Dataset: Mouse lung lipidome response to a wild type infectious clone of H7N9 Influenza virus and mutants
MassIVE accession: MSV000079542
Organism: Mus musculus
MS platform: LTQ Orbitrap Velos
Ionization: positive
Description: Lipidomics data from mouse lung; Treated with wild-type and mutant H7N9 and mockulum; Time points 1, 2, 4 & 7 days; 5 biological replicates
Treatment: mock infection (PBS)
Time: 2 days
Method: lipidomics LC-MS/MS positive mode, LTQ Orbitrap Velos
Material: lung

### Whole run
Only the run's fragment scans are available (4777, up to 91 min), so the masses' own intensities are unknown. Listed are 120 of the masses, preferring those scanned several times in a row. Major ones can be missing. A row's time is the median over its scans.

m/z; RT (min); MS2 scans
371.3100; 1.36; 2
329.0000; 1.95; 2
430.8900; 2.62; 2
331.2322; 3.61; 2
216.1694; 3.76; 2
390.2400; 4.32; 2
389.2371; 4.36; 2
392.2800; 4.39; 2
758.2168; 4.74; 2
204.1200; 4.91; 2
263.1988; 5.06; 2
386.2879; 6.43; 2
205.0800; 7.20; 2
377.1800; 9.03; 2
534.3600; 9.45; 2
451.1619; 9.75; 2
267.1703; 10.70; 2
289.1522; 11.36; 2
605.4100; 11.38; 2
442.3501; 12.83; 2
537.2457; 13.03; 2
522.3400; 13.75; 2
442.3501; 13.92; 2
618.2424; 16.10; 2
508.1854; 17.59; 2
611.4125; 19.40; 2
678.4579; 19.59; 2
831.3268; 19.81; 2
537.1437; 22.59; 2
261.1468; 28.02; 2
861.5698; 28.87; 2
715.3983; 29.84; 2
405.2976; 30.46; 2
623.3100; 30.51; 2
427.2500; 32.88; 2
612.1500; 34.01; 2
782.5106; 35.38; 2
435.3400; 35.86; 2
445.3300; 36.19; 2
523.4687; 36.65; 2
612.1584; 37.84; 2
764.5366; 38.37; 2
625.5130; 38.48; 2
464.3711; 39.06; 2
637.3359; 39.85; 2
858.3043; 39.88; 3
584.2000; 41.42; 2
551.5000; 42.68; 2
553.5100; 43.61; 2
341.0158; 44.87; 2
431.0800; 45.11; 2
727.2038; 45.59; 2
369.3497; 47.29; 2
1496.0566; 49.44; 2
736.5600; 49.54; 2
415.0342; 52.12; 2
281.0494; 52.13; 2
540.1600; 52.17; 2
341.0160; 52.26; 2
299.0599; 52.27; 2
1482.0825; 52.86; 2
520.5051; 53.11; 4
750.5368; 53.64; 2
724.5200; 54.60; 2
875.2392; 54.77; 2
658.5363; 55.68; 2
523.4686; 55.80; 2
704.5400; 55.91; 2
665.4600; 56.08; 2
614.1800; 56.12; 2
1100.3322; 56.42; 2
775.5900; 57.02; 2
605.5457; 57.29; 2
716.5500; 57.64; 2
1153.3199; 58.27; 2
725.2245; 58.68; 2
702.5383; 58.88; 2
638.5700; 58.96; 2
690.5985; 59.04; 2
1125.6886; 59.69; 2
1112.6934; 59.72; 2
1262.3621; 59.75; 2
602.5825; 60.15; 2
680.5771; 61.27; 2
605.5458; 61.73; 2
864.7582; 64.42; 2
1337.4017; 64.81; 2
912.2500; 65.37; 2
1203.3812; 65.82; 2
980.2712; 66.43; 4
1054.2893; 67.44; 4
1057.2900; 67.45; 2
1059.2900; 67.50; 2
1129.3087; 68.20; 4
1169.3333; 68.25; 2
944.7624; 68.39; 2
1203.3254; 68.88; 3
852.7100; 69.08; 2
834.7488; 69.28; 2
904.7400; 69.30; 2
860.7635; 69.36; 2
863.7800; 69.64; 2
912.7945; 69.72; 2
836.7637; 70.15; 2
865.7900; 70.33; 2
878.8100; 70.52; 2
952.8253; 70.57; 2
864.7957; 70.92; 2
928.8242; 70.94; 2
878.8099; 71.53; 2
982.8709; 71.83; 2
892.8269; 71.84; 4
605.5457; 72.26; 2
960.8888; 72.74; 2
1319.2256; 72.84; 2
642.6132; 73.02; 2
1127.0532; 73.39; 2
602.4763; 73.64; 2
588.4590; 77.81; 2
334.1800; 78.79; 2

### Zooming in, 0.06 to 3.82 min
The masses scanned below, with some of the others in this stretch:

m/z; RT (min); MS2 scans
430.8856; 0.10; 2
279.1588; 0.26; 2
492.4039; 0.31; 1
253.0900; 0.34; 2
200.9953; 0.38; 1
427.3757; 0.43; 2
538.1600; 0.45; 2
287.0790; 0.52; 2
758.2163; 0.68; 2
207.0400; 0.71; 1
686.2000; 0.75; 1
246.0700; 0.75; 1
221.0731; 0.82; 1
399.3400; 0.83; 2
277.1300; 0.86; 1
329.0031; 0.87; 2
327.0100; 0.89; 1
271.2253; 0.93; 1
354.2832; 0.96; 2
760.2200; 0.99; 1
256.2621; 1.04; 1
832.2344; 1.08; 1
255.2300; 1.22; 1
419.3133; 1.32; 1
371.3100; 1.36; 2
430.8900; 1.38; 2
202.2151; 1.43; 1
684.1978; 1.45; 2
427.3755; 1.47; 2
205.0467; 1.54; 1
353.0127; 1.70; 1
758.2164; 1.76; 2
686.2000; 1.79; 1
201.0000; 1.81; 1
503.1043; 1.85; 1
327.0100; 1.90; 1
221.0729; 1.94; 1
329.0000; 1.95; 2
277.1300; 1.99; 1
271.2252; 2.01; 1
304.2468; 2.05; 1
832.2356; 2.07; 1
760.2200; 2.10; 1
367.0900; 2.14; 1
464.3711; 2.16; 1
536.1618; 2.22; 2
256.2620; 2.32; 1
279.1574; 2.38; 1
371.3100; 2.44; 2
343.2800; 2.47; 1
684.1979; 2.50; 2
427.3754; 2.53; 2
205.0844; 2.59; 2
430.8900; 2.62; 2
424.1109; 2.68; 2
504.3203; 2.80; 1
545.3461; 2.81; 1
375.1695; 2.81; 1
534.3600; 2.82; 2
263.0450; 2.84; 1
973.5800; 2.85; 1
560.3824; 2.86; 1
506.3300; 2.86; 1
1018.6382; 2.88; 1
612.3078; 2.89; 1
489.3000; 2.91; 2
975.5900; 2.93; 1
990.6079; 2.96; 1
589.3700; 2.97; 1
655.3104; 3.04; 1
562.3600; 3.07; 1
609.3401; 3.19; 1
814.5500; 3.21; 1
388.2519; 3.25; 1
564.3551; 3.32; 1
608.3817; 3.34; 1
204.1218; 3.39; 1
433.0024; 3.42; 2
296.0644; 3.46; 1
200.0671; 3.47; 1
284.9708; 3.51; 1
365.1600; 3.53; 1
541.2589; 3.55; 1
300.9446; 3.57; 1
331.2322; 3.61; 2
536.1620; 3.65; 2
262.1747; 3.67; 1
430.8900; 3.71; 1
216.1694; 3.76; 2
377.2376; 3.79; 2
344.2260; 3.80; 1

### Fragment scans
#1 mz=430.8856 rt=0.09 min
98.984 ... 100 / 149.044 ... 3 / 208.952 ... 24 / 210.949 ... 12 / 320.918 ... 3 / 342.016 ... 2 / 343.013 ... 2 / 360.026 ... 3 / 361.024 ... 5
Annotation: Reads as inorganic or metal-containing ion. Confidence 0.80.

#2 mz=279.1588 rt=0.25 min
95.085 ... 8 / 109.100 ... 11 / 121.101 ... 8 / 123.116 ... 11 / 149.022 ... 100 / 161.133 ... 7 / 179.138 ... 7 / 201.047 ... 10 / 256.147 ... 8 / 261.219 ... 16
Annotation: Small ions: 123.116 C9H15+, 121.101 C9H13+, 109.100 C8H13+, 95.085 C7H11+.

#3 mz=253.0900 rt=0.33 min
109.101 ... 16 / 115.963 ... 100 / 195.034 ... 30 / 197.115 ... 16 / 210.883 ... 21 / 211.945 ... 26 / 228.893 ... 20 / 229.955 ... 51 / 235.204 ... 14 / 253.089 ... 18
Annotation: Small ions: 109.101 C8H13+.

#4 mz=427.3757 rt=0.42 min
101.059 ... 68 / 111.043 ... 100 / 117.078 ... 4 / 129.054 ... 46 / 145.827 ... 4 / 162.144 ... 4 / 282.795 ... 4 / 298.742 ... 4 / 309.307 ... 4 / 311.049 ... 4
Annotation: Ranked ion formulas (unconfirmed): C26H51O4+, score 0.56. The first would be C26H50O4 as [M+H]+. If C26H51O4+: fragments: 129.054 C6H9O3+, 111.043 C6H7O2+, 101.059 C5H9O2+.

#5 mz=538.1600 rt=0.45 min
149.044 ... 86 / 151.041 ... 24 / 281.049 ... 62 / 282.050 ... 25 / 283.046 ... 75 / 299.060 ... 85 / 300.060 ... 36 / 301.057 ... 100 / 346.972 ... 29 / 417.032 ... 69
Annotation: Small ions: 149.044 C5H9O5+.

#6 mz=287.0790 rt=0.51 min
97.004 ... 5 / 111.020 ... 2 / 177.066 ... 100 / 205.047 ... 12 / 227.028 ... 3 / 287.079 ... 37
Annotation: Ranked ion formulas (unconfirmed): C9H21O6P2+, score 0.44.

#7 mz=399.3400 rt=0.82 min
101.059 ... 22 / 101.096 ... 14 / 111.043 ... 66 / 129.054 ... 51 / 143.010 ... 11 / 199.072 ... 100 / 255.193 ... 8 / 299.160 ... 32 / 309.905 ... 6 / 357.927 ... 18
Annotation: Small ions: 129.054 C6H9O3+, 111.043 C6H7O2+, 101.096 C6H13O+, 101.059 C5H9O2+.

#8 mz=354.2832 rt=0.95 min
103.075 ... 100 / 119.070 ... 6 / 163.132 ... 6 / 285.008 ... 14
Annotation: Small ions: 163.132 C8H19O3+, 119.070 C5H11O3+, 103.075 C5H11O2+.

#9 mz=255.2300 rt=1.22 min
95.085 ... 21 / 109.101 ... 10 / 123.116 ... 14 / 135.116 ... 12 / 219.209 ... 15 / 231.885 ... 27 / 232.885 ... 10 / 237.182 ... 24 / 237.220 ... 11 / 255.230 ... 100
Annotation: Composition C16H31O2+; not identified further. A better scan would help confirm this.

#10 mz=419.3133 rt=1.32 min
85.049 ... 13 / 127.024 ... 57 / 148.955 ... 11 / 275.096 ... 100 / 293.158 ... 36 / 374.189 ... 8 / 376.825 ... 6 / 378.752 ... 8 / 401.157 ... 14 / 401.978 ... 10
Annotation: Ion formula probably C26H43O4+. A better scan would help confirm this. Some main peaks are unassigned, so the spectrum may be mixed.

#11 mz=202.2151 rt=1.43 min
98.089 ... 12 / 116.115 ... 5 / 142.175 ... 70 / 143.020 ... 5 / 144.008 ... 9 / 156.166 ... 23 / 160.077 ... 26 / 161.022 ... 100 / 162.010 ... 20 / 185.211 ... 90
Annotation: Ion formula probably C12H28NO+. Some main peaks are unassigned, so the spectrum may be mixed.

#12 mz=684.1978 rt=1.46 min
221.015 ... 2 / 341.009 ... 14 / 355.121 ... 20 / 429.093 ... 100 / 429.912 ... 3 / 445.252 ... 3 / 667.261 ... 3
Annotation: Reads as siloxane background ion. A better scan would help confirm this. Confidence 0.93.

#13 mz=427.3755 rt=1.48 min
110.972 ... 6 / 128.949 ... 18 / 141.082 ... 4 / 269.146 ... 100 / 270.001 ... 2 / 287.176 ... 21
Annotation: Composition C26H51O4+; not identified further. A better scan would help confirm this. Some main peaks are unassigned, so the spectrum may be mixed.

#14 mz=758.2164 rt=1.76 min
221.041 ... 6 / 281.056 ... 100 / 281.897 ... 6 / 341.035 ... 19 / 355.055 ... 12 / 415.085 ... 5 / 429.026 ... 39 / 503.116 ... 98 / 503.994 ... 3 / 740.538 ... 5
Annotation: Reads as siloxane background ion. A better scan would help confirm this. Confidence 0.93.

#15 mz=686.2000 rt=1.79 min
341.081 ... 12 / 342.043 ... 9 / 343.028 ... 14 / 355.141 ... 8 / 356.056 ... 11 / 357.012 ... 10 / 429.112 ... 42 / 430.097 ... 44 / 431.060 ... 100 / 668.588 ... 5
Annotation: Ranked ion formulas (unconfirmed): C26H41NO18P+, score 0.21.

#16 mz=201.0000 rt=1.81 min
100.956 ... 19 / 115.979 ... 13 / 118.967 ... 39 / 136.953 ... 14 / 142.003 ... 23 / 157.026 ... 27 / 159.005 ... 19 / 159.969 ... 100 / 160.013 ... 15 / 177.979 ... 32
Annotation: Not annotated.

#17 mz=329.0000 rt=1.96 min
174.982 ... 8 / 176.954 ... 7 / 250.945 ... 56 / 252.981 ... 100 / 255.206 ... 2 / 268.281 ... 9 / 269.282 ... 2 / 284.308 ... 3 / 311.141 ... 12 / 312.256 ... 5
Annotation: Composition C10H14KN2O4S2+; not identified further. A better scan would help confirm this.

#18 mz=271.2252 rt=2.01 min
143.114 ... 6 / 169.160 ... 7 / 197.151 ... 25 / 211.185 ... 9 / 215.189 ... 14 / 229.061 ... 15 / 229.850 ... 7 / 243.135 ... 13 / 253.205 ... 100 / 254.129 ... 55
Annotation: Ion formula probably C16H31O3+. A better scan would help confirm this. Some main peaks are unassigned, so the spectrum may be mixed.

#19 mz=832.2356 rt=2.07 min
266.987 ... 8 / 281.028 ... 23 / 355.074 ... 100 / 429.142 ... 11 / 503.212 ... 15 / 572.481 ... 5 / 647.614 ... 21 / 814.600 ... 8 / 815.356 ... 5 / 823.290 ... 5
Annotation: Reads as siloxane background ion. A better scan would help confirm this. Confidence 0.93.

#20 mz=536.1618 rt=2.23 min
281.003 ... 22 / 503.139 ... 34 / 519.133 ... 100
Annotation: Reads as siloxane background ion. A better scan would help confirm this. Confidence 0.93.

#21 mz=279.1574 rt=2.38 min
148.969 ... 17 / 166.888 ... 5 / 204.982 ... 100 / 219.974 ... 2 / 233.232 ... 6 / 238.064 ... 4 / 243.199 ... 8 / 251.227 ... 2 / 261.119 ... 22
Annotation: Composition C16H23O4+; not identified further. A better scan would help confirm this. Some main peaks are unassigned, so the spectrum may be mixed.

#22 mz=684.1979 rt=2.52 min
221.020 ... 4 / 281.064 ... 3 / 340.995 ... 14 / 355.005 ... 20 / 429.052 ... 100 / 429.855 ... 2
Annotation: Reads as siloxane background ion. A better scan would help confirm this. Confidence 0.93.

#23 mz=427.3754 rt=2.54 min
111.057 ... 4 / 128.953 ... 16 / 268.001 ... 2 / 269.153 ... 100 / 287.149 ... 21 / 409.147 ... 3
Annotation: Composition C26H51O4+; not identified further. A better scan would help confirm this. Some main peaks are unassigned, so the spectrum may be mixed.

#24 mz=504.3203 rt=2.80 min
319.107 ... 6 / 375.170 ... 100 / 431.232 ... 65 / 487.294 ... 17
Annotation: Ion formula probably C29H47NO4P+. Confidence 0.59.
Ranked candidates for C29H43O4P [M+NH4]+:
29% CC(C)(C)c1cc2c(c(C(C)(C)C)c1)OP(=O)(O)Oc1c(cc(C(C)(C)C)cc1C(C)(C)C)C2
71% other
Assigned peaks:
m/z 319.107 C17H20O4P+
m/z 375.170 C21H28O4P+
m/z 431.232 C25H36O4P+
m/z 487.294 C29H44O4P+

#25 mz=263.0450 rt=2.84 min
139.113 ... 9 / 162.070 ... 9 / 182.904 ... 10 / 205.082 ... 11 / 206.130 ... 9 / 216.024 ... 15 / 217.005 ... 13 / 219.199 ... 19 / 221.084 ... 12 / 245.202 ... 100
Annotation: Precursor loses C2H6O to 217.005.

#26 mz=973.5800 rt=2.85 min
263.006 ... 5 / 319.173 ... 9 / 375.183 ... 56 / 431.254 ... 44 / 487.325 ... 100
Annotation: Ion formula probably C58H87O8P2+. This ion alone may not settle the call.

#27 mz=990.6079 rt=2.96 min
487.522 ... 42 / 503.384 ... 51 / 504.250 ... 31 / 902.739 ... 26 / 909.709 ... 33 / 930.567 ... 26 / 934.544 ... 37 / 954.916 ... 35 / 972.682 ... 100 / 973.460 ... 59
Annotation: Ion formula probably C58H90NO8P2+. This ion alone may not settle the call.

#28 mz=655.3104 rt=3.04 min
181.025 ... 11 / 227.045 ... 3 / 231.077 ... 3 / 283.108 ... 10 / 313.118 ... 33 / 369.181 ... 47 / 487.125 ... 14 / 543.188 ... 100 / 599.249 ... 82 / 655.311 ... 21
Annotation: Precursor loses C4H8 to 599.249. Ranked ion formulas (unconfirmed): C40H44N2NaO5+, score 0.21.

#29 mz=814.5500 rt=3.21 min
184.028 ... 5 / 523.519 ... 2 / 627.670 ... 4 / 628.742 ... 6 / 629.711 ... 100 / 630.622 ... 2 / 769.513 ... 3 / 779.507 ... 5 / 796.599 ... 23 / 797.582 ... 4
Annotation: Ion formula probably C42H82NNaO10P+. A better scan would help confirm this. Some main peaks are unassigned, so the spectrum may be mixed.

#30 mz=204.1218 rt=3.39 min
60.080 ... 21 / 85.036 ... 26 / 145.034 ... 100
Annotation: Composition C9H18NO4+; not identified further. A better scan would help confirm this. Some main peaks are unassigned, so the spectrum may be mixed.

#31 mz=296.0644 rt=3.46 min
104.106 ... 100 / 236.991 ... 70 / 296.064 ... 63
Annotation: [M+K]+ of C8H20NO6P; best candidate, uncertain: Glycero-3-phosphocholine, C[N+](C)(C)CCOP(=O)([O-])OCC(O)CO. A better scan would help confirm this. Confidence 0.63.
Ranked candidates for C8H20NO6P [M+K]+:
63% Glycero-3-phosphocholine, C[N+](C)(C)CCOP(=O)([O-])OCC(O)CO
37% other
Assigned peaks:
m/z 104.106 C5H14NO+
m/z 236.991 C5H11KO6P+
m/z 296.064 C8H20KNO6P+ (precursor)

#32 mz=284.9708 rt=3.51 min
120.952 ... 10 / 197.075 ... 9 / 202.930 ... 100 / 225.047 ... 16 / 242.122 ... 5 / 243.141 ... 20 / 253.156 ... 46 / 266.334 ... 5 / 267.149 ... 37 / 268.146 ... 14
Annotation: Reads as inorganic or metal-containing ion. A better scan would help confirm this. Confidence 0.78.

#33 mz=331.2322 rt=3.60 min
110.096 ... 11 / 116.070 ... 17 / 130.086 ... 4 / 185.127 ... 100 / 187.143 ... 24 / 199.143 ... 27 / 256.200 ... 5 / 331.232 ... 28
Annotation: Small ions: 116.070 C5H10NO2+, 110.096 C7H12N+. Ranked ion formulas (unconfirmed): C15H31N4O4+, score 0.19.

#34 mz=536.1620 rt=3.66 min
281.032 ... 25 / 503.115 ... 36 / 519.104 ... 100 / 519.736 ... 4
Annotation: Reads as siloxane background ion. A better scan would help confirm this. Confidence 0.93.

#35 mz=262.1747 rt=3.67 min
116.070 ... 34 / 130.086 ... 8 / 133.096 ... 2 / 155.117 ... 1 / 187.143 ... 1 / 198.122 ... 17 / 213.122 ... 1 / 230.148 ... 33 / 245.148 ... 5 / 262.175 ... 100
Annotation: Ion C11H24N3O4+, likely [M+H]+ of C11H23N3O4; structure open. Confidence 0.88.
Ranked candidates for C11H23N3O4 [M+H]+:
22% COC(=O)NCCCCNCCCNC(=O)OC (in silico)
78% other
Assigned peaks:
m/z 116.070 C5H10NO2+
m/z 130.086 C6H12NO2+
m/z 133.096 C5H13N2O2+
m/z 198.122 C9H16N3O2+
m/z 230.148 C10H20N3O3+
m/z 245.148 C11H21N2O4+
m/z 262.175 C11H24N3O4+ (precursor)

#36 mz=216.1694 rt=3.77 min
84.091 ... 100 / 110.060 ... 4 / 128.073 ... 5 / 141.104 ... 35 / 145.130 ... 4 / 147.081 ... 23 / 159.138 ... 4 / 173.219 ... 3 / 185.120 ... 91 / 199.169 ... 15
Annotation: Composition C10H22N3O2+; not identified further. A better scan would help confirm this. Some main peaks are unassigned, so the spectrum may be mixed.

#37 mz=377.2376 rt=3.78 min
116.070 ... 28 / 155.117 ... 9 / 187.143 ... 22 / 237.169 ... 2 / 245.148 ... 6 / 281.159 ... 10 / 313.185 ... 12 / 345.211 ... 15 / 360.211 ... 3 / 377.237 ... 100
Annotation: [M+H]+ of C16H32N4O6; best candidate, uncertain: COC(=O)NCCCNCCCCN(CCCNC(=O)OC)C(=O)OC. Confidence 0.70.
Ranked candidates for C16H32N4O6 [M+H]+:
70% COC(=O)NCCCNCCCCN(CCCNC(=O)OC)C(=O)OC
30% other
Assigned peaks:
m/z 116.070 C5H10NO2+
m/z 155.117 C8H15N2O+
m/z 187.143 C9H19N2O2+
m/z 245.148 C11H21N2O4+
m/z 281.159 C13H21N4O3+
m/z 313.185 C14H25N4O4+
m/z 345.211 C15H29N4O5+
m/z 360.211 C16H30N3O6+
m/z 377.237 C16H33N4O6+ (precursor)

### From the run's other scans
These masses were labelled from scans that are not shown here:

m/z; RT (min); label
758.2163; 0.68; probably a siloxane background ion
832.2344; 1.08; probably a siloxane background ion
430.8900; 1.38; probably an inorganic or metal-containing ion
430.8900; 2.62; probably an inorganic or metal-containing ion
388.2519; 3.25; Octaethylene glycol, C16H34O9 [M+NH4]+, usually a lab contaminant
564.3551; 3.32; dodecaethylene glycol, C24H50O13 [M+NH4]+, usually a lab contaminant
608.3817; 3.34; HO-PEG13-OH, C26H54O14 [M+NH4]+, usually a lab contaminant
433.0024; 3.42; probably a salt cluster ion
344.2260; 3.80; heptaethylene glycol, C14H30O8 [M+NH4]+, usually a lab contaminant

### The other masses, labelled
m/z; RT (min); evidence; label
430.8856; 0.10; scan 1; probably an inorganic or metal-containing ion
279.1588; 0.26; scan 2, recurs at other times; unassigned (perhaps background, or a peak's tail)
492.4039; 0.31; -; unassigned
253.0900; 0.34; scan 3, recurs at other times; unassigned (perhaps background, or a peak's tail)
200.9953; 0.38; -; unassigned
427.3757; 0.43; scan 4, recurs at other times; unassigned (perhaps background, or a peak's tail)
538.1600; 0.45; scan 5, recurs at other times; unassigned (perhaps background, or a peak's tail)
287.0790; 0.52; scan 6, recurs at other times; unassigned (perhaps background, or a peak's tail)
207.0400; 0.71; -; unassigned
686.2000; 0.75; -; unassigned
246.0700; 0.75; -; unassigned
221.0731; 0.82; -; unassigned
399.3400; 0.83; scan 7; unassigned
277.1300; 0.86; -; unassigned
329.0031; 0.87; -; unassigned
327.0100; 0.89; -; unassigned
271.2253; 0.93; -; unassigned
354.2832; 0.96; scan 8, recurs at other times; unassigned (perhaps background, or a peak's tail)
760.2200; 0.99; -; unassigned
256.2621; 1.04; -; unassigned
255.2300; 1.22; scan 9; probably C16H31O2+
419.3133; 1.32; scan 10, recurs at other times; tentatively C26H43O4+ (the spectrum may be mixed) (perhaps background, or a peak's tail)
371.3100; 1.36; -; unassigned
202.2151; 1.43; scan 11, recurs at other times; tentatively C12H28NO+ (the spectrum may be mixed) (perhaps background, or a peak's tail)
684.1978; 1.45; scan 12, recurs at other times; probably a siloxane background ion (perhaps background, or a peak's tail)
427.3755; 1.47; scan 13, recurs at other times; probably C26H51O4+ (the spectrum may be mixed) (perhaps background, or a peak's tail)
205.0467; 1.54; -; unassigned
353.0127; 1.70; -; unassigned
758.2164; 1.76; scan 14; probably a siloxane background ion
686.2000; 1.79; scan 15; unassigned
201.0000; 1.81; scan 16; unassigned
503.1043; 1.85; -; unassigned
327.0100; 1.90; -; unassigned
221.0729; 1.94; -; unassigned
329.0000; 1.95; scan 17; probably C10H14KN2O4S2+
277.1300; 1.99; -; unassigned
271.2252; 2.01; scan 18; tentatively C16H31O3+ (the spectrum may be mixed)
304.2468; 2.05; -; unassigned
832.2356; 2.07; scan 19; probably a siloxane background ion
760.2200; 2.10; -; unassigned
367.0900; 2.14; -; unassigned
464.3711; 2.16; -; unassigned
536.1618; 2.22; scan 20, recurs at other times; probably a siloxane background ion (perhaps background, or a peak's tail)
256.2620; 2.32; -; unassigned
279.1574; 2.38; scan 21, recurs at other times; probably C16H23O4+ (the spectrum may be mixed) (perhaps background, or a peak's tail)
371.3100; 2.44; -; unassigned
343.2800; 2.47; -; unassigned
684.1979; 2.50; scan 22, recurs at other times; probably a siloxane background ion (perhaps background, or a peak's tail)
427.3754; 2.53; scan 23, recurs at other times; probably C26H51O4+ (the spectrum may be mixed) (perhaps background, or a peak's tail)
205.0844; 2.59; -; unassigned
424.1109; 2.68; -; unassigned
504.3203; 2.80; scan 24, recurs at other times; tentatively C29H47NO4P+ (perhaps background, or a peak's tail)
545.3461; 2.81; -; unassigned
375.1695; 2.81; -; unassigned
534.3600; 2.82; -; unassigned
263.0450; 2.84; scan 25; unassigned
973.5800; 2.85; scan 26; tentatively C58H87O8P2+
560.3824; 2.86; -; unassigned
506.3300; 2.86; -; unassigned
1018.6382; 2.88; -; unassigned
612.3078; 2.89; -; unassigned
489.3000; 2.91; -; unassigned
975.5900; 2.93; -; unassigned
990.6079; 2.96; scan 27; tentatively C58H90NO8P2+
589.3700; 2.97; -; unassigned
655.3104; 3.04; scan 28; unassigned
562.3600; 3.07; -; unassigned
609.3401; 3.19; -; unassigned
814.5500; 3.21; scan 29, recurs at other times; tentatively C42H82NNaO10P+ (the spectrum may be mixed) (perhaps background, or a peak's tail)
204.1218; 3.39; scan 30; probably C9H18NO4+ (the spectrum may be mixed)
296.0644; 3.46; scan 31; tentatively Glycero-3-phosphocholine, C8H20NO6P [M+K]+
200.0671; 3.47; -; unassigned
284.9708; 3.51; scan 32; probably an inorganic or metal-containing ion
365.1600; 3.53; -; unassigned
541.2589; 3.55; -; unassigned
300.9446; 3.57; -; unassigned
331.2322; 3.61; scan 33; unassigned
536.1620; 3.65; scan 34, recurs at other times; probably a siloxane background ion (perhaps background, or a peak's tail)
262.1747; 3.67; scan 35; probably C11H23N3O4 [M+H]+
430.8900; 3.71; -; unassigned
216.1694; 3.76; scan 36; probably C10H22N3O2+ (the spectrum may be mixed)
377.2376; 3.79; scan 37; tentatively COC(=O)NCCCNCCCCN(CCCNC(=O)OC)C(=O)OC, C16H32N4O6 [M+H]+